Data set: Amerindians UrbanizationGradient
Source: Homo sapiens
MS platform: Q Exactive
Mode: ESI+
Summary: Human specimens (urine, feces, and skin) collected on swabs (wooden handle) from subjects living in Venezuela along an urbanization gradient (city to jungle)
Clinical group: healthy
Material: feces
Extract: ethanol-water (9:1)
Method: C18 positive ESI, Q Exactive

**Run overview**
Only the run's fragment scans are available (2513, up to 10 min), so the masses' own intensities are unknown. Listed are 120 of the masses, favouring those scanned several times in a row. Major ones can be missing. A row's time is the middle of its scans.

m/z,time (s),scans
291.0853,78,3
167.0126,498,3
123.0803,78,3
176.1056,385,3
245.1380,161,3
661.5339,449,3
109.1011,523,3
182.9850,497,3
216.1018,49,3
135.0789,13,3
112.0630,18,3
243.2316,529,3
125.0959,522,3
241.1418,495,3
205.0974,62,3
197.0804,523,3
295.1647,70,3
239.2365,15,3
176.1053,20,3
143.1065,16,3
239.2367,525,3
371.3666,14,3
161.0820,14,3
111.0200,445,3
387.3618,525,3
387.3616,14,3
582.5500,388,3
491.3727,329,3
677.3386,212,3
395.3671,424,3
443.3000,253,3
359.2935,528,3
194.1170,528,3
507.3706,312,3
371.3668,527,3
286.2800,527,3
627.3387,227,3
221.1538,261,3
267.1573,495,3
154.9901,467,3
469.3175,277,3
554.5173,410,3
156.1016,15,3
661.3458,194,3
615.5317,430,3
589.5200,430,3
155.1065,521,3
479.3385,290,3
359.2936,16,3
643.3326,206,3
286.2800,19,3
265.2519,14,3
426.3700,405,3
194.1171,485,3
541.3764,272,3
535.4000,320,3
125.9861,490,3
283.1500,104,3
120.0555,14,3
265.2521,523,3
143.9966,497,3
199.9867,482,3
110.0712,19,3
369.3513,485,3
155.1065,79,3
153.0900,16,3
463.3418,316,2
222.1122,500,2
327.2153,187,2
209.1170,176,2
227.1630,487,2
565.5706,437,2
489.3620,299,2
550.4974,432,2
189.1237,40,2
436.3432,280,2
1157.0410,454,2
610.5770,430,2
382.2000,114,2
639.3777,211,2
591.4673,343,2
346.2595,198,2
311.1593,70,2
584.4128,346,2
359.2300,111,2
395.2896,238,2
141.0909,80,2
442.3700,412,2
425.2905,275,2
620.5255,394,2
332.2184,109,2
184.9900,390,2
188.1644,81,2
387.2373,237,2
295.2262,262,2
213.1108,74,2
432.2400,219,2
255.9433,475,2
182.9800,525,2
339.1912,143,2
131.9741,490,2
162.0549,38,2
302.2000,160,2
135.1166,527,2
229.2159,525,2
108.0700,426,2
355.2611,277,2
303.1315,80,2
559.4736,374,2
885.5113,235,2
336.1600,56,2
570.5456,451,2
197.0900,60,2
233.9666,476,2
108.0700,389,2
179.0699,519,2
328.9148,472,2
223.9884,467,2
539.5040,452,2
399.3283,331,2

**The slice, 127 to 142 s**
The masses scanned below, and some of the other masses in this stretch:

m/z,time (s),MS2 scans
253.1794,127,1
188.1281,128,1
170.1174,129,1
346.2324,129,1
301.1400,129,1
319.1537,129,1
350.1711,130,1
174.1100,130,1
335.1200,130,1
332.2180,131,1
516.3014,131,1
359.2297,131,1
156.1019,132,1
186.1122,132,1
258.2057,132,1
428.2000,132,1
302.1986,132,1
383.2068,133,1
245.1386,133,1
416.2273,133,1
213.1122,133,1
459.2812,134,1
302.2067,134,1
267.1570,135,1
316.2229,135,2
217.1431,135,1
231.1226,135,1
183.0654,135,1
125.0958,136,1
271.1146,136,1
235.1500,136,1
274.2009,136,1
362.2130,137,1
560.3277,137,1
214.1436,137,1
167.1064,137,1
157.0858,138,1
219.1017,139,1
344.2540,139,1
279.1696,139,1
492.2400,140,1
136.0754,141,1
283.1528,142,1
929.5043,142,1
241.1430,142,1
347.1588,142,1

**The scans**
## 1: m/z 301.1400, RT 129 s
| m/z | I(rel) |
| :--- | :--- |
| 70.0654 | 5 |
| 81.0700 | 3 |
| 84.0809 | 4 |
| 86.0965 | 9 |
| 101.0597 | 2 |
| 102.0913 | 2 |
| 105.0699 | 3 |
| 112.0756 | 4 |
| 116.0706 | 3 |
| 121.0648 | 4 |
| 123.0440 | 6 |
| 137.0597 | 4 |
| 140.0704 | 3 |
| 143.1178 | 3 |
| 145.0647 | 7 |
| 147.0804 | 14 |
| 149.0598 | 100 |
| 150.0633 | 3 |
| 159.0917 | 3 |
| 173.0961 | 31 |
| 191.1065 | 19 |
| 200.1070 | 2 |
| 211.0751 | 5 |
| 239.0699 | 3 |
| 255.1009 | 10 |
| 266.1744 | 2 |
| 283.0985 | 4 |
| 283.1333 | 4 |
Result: The ion is C18H21O4+. (p = 0.99).
Fragment ions: 121.0648 C8H9O+; 123.0440 C7H7O2+; 137.0597 C8H9O2+; 145.0647 C10H9O+; 147.0804 C10H11O+; 149.0598 C9H9O2+; 173.0961 C12H13O+; 191.1065 C12H15O2+; 211.0751 C14H11O2+ loss of C4H10O2; 255.1009 C16H15O3+ loss of C2H6O; 283.1333 C18H19O3+ loss of H2O

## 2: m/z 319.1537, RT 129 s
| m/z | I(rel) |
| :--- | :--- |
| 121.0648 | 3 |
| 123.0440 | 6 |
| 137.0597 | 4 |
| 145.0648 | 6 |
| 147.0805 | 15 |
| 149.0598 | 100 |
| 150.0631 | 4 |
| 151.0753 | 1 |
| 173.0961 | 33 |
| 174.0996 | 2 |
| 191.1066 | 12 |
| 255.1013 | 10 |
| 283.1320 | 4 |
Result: Best ion formula, uncertain: C18H23O5+. (p = 0.70).
Fragment ions: 123.0440 C7H7O2+; 137.0597 C8H9O2+; 145.0648 C10H9O+; 147.0805 C10H11O+; 149.0598 C9H9O2+; 173.0961 C12H13O+; 191.1066 C12H15O2+; 255.1013 C16H15O3+

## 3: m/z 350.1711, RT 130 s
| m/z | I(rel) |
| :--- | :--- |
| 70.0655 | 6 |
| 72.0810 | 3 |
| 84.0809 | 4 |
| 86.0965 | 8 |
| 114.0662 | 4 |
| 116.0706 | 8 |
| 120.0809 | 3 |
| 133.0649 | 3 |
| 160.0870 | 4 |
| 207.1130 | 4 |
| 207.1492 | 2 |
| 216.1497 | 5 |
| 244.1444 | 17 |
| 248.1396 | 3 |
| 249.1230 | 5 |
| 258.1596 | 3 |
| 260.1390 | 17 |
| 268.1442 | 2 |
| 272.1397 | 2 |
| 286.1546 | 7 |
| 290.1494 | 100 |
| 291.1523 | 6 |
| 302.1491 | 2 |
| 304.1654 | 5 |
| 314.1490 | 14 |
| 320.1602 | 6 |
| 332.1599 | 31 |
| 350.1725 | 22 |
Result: C17H24N3O5+; most likely C17H23N3O5 as [M+H]+. No structure assigned. (p = 0.92).
Fragment ions: 70.0655 C4H8N+; 84.0809 C5H10N+; 86.0965 C5H12N+; 116.0706 C5H10NO2+; 216.1497 C13H18N3+; 244.1444 C14H18N3O+; 249.1230 C13H17N2O3+; 260.1390 C14H18N3O2+ loss of C3H6O3; 286.1546 C16H20N3O2+ loss of CH2O2 + H2O; 290.1494 C15H20N3O3+ loss of C2H4O2; 304.1654 C16H22N3O3+ loss of CH2O2; 314.1490 C17H20N3O3+ loss of 2 H2O; 320.1602 C16H22N3O4+ loss of CH2O; 332.1599 C17H22N3O4+ loss of H2O; 350.1725 C17H24N3O5+ (precursor)

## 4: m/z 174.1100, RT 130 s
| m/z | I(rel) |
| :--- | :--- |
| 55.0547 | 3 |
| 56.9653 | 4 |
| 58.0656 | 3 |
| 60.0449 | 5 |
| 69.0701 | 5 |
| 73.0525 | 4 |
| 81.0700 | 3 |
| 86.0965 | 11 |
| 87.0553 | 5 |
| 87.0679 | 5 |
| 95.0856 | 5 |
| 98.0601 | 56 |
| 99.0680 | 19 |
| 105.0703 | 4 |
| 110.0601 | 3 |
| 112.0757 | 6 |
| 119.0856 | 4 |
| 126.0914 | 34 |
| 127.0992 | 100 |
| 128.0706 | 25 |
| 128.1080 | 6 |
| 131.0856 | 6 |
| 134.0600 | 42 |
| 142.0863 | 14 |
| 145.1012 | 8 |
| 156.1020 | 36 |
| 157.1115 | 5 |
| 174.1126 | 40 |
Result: No annotation.

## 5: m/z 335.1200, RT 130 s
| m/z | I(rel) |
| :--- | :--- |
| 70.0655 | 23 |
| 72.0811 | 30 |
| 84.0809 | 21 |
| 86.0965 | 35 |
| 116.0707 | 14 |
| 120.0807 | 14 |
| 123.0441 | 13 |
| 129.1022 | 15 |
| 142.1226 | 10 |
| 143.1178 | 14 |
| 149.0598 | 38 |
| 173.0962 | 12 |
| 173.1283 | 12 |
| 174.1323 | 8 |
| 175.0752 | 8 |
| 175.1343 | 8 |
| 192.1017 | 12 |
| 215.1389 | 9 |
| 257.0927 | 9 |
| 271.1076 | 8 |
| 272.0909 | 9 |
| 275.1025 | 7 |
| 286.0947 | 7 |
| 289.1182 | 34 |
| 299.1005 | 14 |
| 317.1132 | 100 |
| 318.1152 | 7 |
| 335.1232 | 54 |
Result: Tentative formulas, best first: C14H20N2NaO6+ 0.48. Losses from the precursor: 2 H2O to 299.1005. By mass alone: 120.0807 C8H10N+, 116.0707 C5H10NO2+, 86.0965 C5H12N+, 84.0809 C5H10N+, 72.0811 C4H10N+, 70.0655 C4H8N+.

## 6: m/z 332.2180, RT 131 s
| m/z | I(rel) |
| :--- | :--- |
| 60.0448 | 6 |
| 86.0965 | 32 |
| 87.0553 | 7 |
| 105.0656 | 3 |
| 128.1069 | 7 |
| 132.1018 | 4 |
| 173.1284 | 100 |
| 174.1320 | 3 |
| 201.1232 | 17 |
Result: C15H30N3O5+; most likely C15H29N3O5 as [M+H]+. No structure assigned. (p = 1.00).
Fragment ions: 60.0448 C2H6NO+; 86.0965 C5H12N+; 87.0553 C3H7N2O+; 128.1069 C7H14NO+; 173.1284 C8H17N2O2+; 201.1232 C9H17N2O3+
Structure candidates for C15H29N3O5 [M+H]+, most likely first: Ser-Ile-Ile, CCC(C)C(NC(=O)C(NC(=O)C(N)CO)C(C)CC)C(=O)O, p=16%; Ser-Ile-Leu, CCC(C)C(NC(=O)C(N)CO)C(=O)NC(CC(C)C)C(=O)O, p=10%; Ser-Leu-Leu, CC(C)CC(NC(=O)C(CC(C)C)NC(=O)C(N)CO)C(=O)O, p=4%; Ser-Leu-Ile, CCC(C)C(NC(=O)C(CC(C)C)NC(=O)C(N)CO)C(=O)O, p=4%; not listed, p=66%

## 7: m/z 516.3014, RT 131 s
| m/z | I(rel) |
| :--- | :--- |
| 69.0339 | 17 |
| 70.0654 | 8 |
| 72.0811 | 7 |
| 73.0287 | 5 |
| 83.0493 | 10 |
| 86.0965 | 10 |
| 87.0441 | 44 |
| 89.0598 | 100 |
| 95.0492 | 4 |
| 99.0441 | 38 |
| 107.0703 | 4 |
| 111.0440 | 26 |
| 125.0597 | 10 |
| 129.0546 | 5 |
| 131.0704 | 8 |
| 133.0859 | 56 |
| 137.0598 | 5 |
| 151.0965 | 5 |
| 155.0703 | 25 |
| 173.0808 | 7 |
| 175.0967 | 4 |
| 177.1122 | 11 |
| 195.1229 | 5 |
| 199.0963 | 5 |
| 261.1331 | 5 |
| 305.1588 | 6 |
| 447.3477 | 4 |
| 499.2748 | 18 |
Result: Best ion formula, uncertain: C22H46NO12+. (p = 0.69).
Fragment ions: 69.0339 C4H5O+; 73.0287 C3H5O2+; 83.0493 C5H7O+; 87.0441 C4H7O2+; 89.0598 C4H9O2+; 95.0492 C6H7O+; 99.0441 C5H7O2+; 107.0703 C4H11O3+; 111.0440 C6H7O2+; 125.0597 C7H9O2+; 129.0546 C6H9O3+; 131.0704 C6H11O3+; 137.0598 C8H9O2+; 151.0965 C6H15O4+; 155.0703 C8H11O3+; 173.0808 C8H13O4+; 175.0967 C8H15O4+; 177.1122 C8H17O4+; 195.1229 C8H19O5+; 199.0963 C10H15O4+; 261.1331 C12H21O6+; 499.2748 C22H43O12+ loss of NH3
Structure candidates for C22H42O12 [M+NH4]+, most likely first: OCCOCCOCCOCCOC1COC2C(OCCOCCOCCOCCO)COC12, p=28%; O=C(CCCCC(=O)OCCOCCOCCOCCO)OCCOCCOCCOCCO, p=6%; OCCOCCOCCOCCOCCOC1COC2C(OCCOCCOCCO)COC12 (in silico), p=3%; not listed, p=63%

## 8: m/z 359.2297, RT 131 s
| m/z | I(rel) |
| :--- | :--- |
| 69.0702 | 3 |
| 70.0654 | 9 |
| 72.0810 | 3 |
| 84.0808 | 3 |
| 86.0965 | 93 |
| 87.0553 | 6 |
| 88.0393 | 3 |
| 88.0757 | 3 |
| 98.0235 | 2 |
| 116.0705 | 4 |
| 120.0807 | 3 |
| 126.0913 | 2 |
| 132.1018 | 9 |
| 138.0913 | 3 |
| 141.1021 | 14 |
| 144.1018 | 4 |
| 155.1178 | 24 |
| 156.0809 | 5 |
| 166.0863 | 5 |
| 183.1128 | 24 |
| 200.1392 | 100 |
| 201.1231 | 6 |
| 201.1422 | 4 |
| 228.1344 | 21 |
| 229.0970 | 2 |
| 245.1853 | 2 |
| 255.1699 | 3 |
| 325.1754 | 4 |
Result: Tentatively Asn-Leu-Ile, CCC(C)C(NC(=O)C(CC(C)C)NC(=O)C(N)CC(N)=O)C(=O)O or a related isomer (C16H30N4O5, [M+H]+). (p = 0.52). Class: Polypeptides.
Fragment ions: 70.0654 C4H8N+; 86.0965 C5H12N+; 87.0553 C3H7N2O+; 132.1018 C6H14NO2+; 141.1021 C7H13N2O+; 144.1018 C7H14NO2+; 155.1178 C8H15N2O+; 156.0809 C11H10N+; 166.0863 C9H12NO2+; 183.1128 C9H15N2O2+; 200.1392 C9H18N3O2+; 201.1231 C9H17N2O3+; 228.1344 C10H18N3O3+

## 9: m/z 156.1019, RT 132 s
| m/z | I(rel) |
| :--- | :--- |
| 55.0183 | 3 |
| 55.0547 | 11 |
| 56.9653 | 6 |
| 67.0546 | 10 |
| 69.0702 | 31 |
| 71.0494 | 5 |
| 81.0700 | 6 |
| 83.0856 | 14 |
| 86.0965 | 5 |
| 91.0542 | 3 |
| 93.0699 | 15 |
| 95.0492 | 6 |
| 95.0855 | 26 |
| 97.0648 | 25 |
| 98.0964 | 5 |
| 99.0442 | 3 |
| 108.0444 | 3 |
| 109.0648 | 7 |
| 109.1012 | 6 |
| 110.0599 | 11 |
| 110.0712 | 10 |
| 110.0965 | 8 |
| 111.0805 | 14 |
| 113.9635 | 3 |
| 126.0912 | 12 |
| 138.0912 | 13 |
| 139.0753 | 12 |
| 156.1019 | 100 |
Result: The ion is C8H14NO2+. (p = 0.99).
Fragment ions: 55.0183 C3H3O+; 55.0547 C4H7+; 67.0546 C5H7+ loss of C3H7NO2; 69.0702 C5H9+ loss of C3H5NO2; 71.0494 C4H7O+ loss of C4H7NO; 81.0700 C6H9+ loss of C2H5NO2; 83.0856 C6H11+ loss of C2H3NO2; 86.0965 C5H12N+ loss of C3H2O2; 91.0542 C7H7+; 93.0699 C7H9+ loss of CH5NO2; 95.0492 C6H7O+ loss of C2H7NO; 95.0855 C7H11+ loss of CH3NO2; 97.0648 C6H9O+ loss of C2H5NO; 98.0964 C6H12N+ loss of C2H2O2; 99.0442 C5H7O2+ loss of C3H7N; 108.0444 C6H6NO+; 109.0648 C7H9O+ loss of CH5NO; 110.0599 C6H8NO+ loss of C2H6O; 110.0965 C7H12N+ loss of CH2O2; 111.0805 C7H11O+ loss of CH3NO; 126.0912 C7H12NO+ loss of CH2O; 138.0912 C8H12NO+ loss of H2O; 139.0753 C8H11O2+ loss of NH3; 156.1019 C8H14NO2+ (precursor)

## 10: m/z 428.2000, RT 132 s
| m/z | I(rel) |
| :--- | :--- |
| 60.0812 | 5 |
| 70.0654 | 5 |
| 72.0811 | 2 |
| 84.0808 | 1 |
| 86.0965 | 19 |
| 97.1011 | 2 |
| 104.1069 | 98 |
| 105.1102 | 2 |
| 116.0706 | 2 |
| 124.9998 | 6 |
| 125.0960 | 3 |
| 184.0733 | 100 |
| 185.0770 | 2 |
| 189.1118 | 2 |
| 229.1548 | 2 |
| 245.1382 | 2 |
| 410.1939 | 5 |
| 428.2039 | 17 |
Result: Probably LPC 9:1;O2, C17H34NO9P, as [M+H]+. (p = 0.78).
Fragment ions: 60.0812 C3H10N+; 70.0654 C4H8N+; 86.0965 C5H12N+; 104.1069 C5H14NO+; 124.9998 C2H6O4P+; 184.0733 C5H15NO4P+; 410.1939 C17H33NO8P+ loss of H2O; 428.2039 C17H35NO9P+ (precursor)

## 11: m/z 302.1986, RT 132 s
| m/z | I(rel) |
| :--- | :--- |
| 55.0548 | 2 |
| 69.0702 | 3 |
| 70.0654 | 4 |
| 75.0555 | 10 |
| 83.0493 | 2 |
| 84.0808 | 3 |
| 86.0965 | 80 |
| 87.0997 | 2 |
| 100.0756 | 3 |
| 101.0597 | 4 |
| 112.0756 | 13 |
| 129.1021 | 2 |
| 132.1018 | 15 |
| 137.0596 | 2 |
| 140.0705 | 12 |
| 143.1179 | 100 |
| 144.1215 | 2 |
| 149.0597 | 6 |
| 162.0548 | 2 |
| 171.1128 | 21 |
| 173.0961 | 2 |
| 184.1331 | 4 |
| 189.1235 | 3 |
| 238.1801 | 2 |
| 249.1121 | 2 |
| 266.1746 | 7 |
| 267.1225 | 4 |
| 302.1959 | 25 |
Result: Tentative formulas, best first: C14H29N3O2P+ 0.09. By mass alone: 86.0965 C5H12N+, 75.0555 C2H7N2O+.

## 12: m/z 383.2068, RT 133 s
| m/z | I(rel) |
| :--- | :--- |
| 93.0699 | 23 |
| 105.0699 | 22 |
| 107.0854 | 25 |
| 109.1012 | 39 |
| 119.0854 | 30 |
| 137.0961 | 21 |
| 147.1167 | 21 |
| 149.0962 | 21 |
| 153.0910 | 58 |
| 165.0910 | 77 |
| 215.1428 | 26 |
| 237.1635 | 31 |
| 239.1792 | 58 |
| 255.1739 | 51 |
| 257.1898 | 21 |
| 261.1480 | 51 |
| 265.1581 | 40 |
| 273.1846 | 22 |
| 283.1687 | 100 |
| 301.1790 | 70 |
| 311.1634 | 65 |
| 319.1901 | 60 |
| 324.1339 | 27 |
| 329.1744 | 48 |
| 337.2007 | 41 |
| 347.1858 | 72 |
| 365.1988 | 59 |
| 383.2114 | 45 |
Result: Tentative formulas, best first: C21H27N4O3+ 0.38. Losses from the precursor: H2O to 365.1988, 2 H2O to 347.1858, 3 H2O to 329.1744, CH2O2 + H2O to 319.1901. By mass alone: 147.1167 C11H15+, 119.0854 C9H11+, 109.1012 C8H13+, 107.0854 C8H11+, 105.0699 C8H9+, 93.0699 C7H9+.

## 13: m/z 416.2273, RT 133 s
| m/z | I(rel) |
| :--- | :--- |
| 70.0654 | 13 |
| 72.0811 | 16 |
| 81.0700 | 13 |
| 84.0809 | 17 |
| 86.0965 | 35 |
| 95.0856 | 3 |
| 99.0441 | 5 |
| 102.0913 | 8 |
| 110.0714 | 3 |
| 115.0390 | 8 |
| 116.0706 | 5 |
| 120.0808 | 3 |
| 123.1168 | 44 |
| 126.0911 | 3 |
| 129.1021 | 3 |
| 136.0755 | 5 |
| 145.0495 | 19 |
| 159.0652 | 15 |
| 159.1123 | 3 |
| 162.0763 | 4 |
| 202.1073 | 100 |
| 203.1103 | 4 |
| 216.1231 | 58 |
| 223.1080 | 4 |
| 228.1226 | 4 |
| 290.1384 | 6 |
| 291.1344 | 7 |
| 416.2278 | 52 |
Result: C20H34NO8+; most likely C20H33NO8 as [M+H]+. No structure assigned. A better scan would help confirm this. (p = 0.88).
Fragment ions: 70.0654 C4H8N+; 72.0811 C4H10N+; 81.0700 C6H9+; 84.0809 C5H10N+; 86.0965 C5H12N+; 99.0441 C5H7O2+; 102.0913 C5H12NO+; 115.0390 C5H7O3+; 116.0706 C5H10NO2+; 123.1168 C9H15+; 136.0755 C8H10NO+; 145.0495 C6H9O4+; 159.0652 C7H11O4+; 162.0763 C6H12NO4+; 202.1073 C9H16NO4+; 216.1231 C10H18NO4+; 416.2278 C20H34NO8+ (precursor)

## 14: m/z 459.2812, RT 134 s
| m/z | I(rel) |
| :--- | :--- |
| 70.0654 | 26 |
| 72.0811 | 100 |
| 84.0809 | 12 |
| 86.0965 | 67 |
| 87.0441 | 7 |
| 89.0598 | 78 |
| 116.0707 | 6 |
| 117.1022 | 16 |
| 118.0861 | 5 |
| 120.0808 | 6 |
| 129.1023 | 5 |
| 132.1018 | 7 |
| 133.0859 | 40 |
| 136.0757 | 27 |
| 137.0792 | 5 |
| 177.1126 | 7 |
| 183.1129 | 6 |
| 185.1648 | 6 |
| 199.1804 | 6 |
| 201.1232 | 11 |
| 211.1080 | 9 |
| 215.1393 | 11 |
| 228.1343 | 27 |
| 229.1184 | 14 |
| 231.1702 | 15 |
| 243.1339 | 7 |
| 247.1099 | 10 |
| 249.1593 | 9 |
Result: C21H39N4O7+; most likely C21H38N4O7 as [M+H]+. No structure assigned. (p = 0.90).
Fragment ions: 70.0654 C4H8N+; 72.0811 C4H10N+; 84.0809 C5H10N+; 86.0965 C5H12N+; 87.0441 C4H7O2+; 89.0598 C4H9O2+; 116.0707 C5H10NO2+; 117.1022 C5H13N2O+; 118.0861 C5H12NO2+; 120.0808 C8H10N+; 129.1023 C6H13N2O+; 132.1018 C6H14NO2+; 136.0757 C8H10NO+; 183.1129 C9H15N2O2+; 185.1648 C10H21N2O+; 199.1804 C11H23N2O+; 201.1232 C9H17N2O3+; 211.1080 C10H15N2O3+; 215.1393 C10H19N2O3+; 228.1343 C10H18N3O3+; 229.1184 C10H17N2O4+; 231.1702 C11H23N2O3+; 243.1339 C11H19N2O4+; 249.1593 C14H21N2O2+

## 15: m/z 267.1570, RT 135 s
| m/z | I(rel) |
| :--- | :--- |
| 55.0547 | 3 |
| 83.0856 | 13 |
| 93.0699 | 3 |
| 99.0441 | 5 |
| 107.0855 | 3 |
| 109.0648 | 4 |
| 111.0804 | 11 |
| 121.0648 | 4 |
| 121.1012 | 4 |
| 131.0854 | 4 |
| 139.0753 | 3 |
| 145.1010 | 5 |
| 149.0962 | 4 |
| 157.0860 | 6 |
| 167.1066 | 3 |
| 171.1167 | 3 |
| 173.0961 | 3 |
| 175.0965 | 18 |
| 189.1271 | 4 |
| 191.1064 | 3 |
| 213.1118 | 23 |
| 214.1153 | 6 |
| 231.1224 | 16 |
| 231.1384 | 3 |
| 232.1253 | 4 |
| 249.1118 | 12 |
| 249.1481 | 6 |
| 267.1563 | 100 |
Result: Losses from the precursor: H2O to 249.1481. By mass alone: 145.1010 C11H13+, 131.0854 C10H11+, 107.0855 C8H11+, 93.0699 C7H9+, 83.0856 C6H11+, 55.0547 C4H7+.

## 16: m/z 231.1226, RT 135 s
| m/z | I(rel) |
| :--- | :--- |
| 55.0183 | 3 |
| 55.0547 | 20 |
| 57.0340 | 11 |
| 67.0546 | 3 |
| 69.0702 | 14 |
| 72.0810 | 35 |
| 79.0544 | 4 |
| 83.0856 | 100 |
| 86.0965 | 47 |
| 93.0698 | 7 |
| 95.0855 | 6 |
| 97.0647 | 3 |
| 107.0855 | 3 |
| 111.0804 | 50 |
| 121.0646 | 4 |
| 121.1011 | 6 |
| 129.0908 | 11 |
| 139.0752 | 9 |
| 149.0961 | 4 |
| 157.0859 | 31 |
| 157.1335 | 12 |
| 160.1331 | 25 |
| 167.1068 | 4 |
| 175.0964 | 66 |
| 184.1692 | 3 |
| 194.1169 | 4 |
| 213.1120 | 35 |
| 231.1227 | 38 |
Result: Losses from the precursor: H2O to 213.1120, C6H10O5 to 69.0702. By mass alone: 95.0855 C7H11+, 93.0698 C7H9+, 86.0965 C5H12N+, 83.0856 C6H11+, 72.0810 C4H10N+, 69.0702 C5H9+, 57.0340 C3H5O+, 55.0547 C4H7+.

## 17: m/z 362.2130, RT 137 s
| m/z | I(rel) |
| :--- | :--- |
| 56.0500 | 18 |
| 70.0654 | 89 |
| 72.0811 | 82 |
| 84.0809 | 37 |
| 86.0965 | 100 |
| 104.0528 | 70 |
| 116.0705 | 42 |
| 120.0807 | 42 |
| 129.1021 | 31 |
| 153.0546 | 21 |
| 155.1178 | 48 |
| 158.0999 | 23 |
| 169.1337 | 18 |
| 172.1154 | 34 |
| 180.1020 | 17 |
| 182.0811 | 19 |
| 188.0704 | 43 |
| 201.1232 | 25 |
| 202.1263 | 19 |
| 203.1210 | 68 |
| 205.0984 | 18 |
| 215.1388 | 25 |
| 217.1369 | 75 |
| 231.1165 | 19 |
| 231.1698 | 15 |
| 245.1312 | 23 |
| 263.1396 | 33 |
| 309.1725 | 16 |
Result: By mass alone: 120.0807 C8H10N+, 116.0705 C5H10NO2+, 86.0965 C5H12N+, 84.0809 C5H10N+, 72.0811 C4H10N+, 70.0654 C4H8N+, 56.0500 C3H6N+.

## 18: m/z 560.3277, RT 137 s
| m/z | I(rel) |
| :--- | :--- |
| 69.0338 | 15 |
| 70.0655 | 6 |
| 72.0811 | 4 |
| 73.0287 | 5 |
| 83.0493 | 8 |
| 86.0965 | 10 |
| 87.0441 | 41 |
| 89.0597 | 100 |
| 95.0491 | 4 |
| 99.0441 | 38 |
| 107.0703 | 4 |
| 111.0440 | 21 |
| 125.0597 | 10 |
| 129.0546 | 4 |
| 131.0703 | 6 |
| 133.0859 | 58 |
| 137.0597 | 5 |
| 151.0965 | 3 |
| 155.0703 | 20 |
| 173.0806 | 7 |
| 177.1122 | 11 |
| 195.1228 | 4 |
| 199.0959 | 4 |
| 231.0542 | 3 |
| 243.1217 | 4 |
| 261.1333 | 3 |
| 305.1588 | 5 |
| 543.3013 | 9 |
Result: C24H50NO13+; most likely C24H46O13 as [M+NH4]+. No structure assigned. (p = 0.98).
Fragment ions: 69.0338 C4H5O+; 73.0287 C3H5O2+; 83.0493 C5H7O+; 87.0441 C4H7O2+; 89.0597 C4H9O2+; 95.0491 C6H7O+; 99.0441 C5H7O2+; 111.0440 C6H7O2+; 125.0597 C7H9O2+; 131.0703 C6H11O3+; 137.0597 C8H9O2+; 155.0703 C8H11O3+; 173.0806 C8H13O4+; 177.1122 C8H17O4+; 195.1228 C8H19O5+; 199.0959 C10H15O4+; 305.1588 C14H25O7+; 543.3013 C24H47O13+ loss of NH3

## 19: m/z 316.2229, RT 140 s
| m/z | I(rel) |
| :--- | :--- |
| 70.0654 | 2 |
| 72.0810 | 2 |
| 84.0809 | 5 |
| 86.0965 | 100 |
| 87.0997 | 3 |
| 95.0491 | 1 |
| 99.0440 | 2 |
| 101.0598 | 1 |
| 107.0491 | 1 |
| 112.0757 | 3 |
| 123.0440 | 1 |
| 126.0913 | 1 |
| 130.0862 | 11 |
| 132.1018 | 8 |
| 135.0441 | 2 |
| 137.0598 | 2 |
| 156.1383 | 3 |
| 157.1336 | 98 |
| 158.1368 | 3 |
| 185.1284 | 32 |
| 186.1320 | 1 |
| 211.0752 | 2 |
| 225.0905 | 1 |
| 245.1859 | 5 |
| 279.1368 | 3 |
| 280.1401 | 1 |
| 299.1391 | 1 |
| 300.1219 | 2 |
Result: C15H30N3O4+; most likely C15H29N3O4 as [M+H]+. No structure assigned. (p = 0.98).
Fragment ions: 84.0809 C5H10N+; 86.0965 C5H12N+; 130.0862 C6H12NO2+; 132.1018 C6H14NO2+; 157.1336 C8H17N2O+; 185.1284 C9H17N2O2+; 245.1859 C12H25N2O3+ loss of C3H5NO
Structure candidates for C15H29N3O4 [M+H]+, most likely first: Ala-Ile-Ile, CCC(C)C(NC(=O)C(NC(=O)C(C)N)C(C)CC)C(=O)O, p=8%; Ala-Ile-Leu, CCC(C)C(NC(=O)C(C)N)C(=O)NC(CC(C)C)C(=O)O, p=6%; Ala-Leu-Ile, CCC(C)C(NC(=O)C(CC(C)C)NC(=O)C(C)N)C(=O)O, p=5%; Ala-Leu-Leu, CC(C)CC(NC(=O)C(CC(C)C)NC(=O)C(C)N)C(=O)O, p=3%; not listed, p=78%

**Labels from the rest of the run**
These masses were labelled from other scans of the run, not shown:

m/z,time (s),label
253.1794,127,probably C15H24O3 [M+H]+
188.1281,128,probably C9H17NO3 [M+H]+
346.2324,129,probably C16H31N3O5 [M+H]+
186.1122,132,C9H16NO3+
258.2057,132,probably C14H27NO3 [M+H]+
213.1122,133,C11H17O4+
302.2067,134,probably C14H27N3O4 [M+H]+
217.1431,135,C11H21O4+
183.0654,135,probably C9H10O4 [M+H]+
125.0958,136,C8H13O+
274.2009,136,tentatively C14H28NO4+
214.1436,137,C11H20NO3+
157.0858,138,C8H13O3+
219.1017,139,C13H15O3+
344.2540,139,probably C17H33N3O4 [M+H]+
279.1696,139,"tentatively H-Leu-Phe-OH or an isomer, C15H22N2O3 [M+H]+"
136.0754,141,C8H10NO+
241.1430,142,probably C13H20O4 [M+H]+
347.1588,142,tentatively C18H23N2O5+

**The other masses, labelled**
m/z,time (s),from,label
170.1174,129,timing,probably [M+H-H2O]+ of the molecule that gives 188.1281 (C9H17NO3)
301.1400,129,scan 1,C18H21O4+
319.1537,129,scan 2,tentatively C18H23O5+
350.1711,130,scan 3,probably C17H23N3O5 [M+H]+
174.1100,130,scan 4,unassigned
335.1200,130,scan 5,unassigned
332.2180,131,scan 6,probably C15H29N3O5 [M+H]+
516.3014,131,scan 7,tentatively C22H46NO12+
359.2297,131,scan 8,"tentatively Asn-Leu-Ile or an isomer, C16H30N4O5 [M+H]+"
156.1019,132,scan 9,C8H14NO2+
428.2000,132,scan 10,"likely LPC 9:1;O2, C17H34NO9P [M+H]+"
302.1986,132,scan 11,unassigned
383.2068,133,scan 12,unassigned
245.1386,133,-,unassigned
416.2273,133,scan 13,probably C20H33NO8 [M+H]+
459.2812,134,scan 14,probably C21H38N4O7 [M+H]+
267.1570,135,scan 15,unassigned
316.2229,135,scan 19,probably C15H29N3O4 [M+H]+
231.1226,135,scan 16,unassigned
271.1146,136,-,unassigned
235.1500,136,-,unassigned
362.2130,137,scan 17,unassigned
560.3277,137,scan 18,probably C24H46O13 [M+NH4]+
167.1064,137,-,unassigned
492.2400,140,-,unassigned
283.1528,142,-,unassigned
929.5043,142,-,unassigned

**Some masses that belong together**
- At 128 s, 2 masses probably come from one molecule, C9H17NO3: 188.1281 [M+H]+ and 170.1174 [M+H-H2O]+.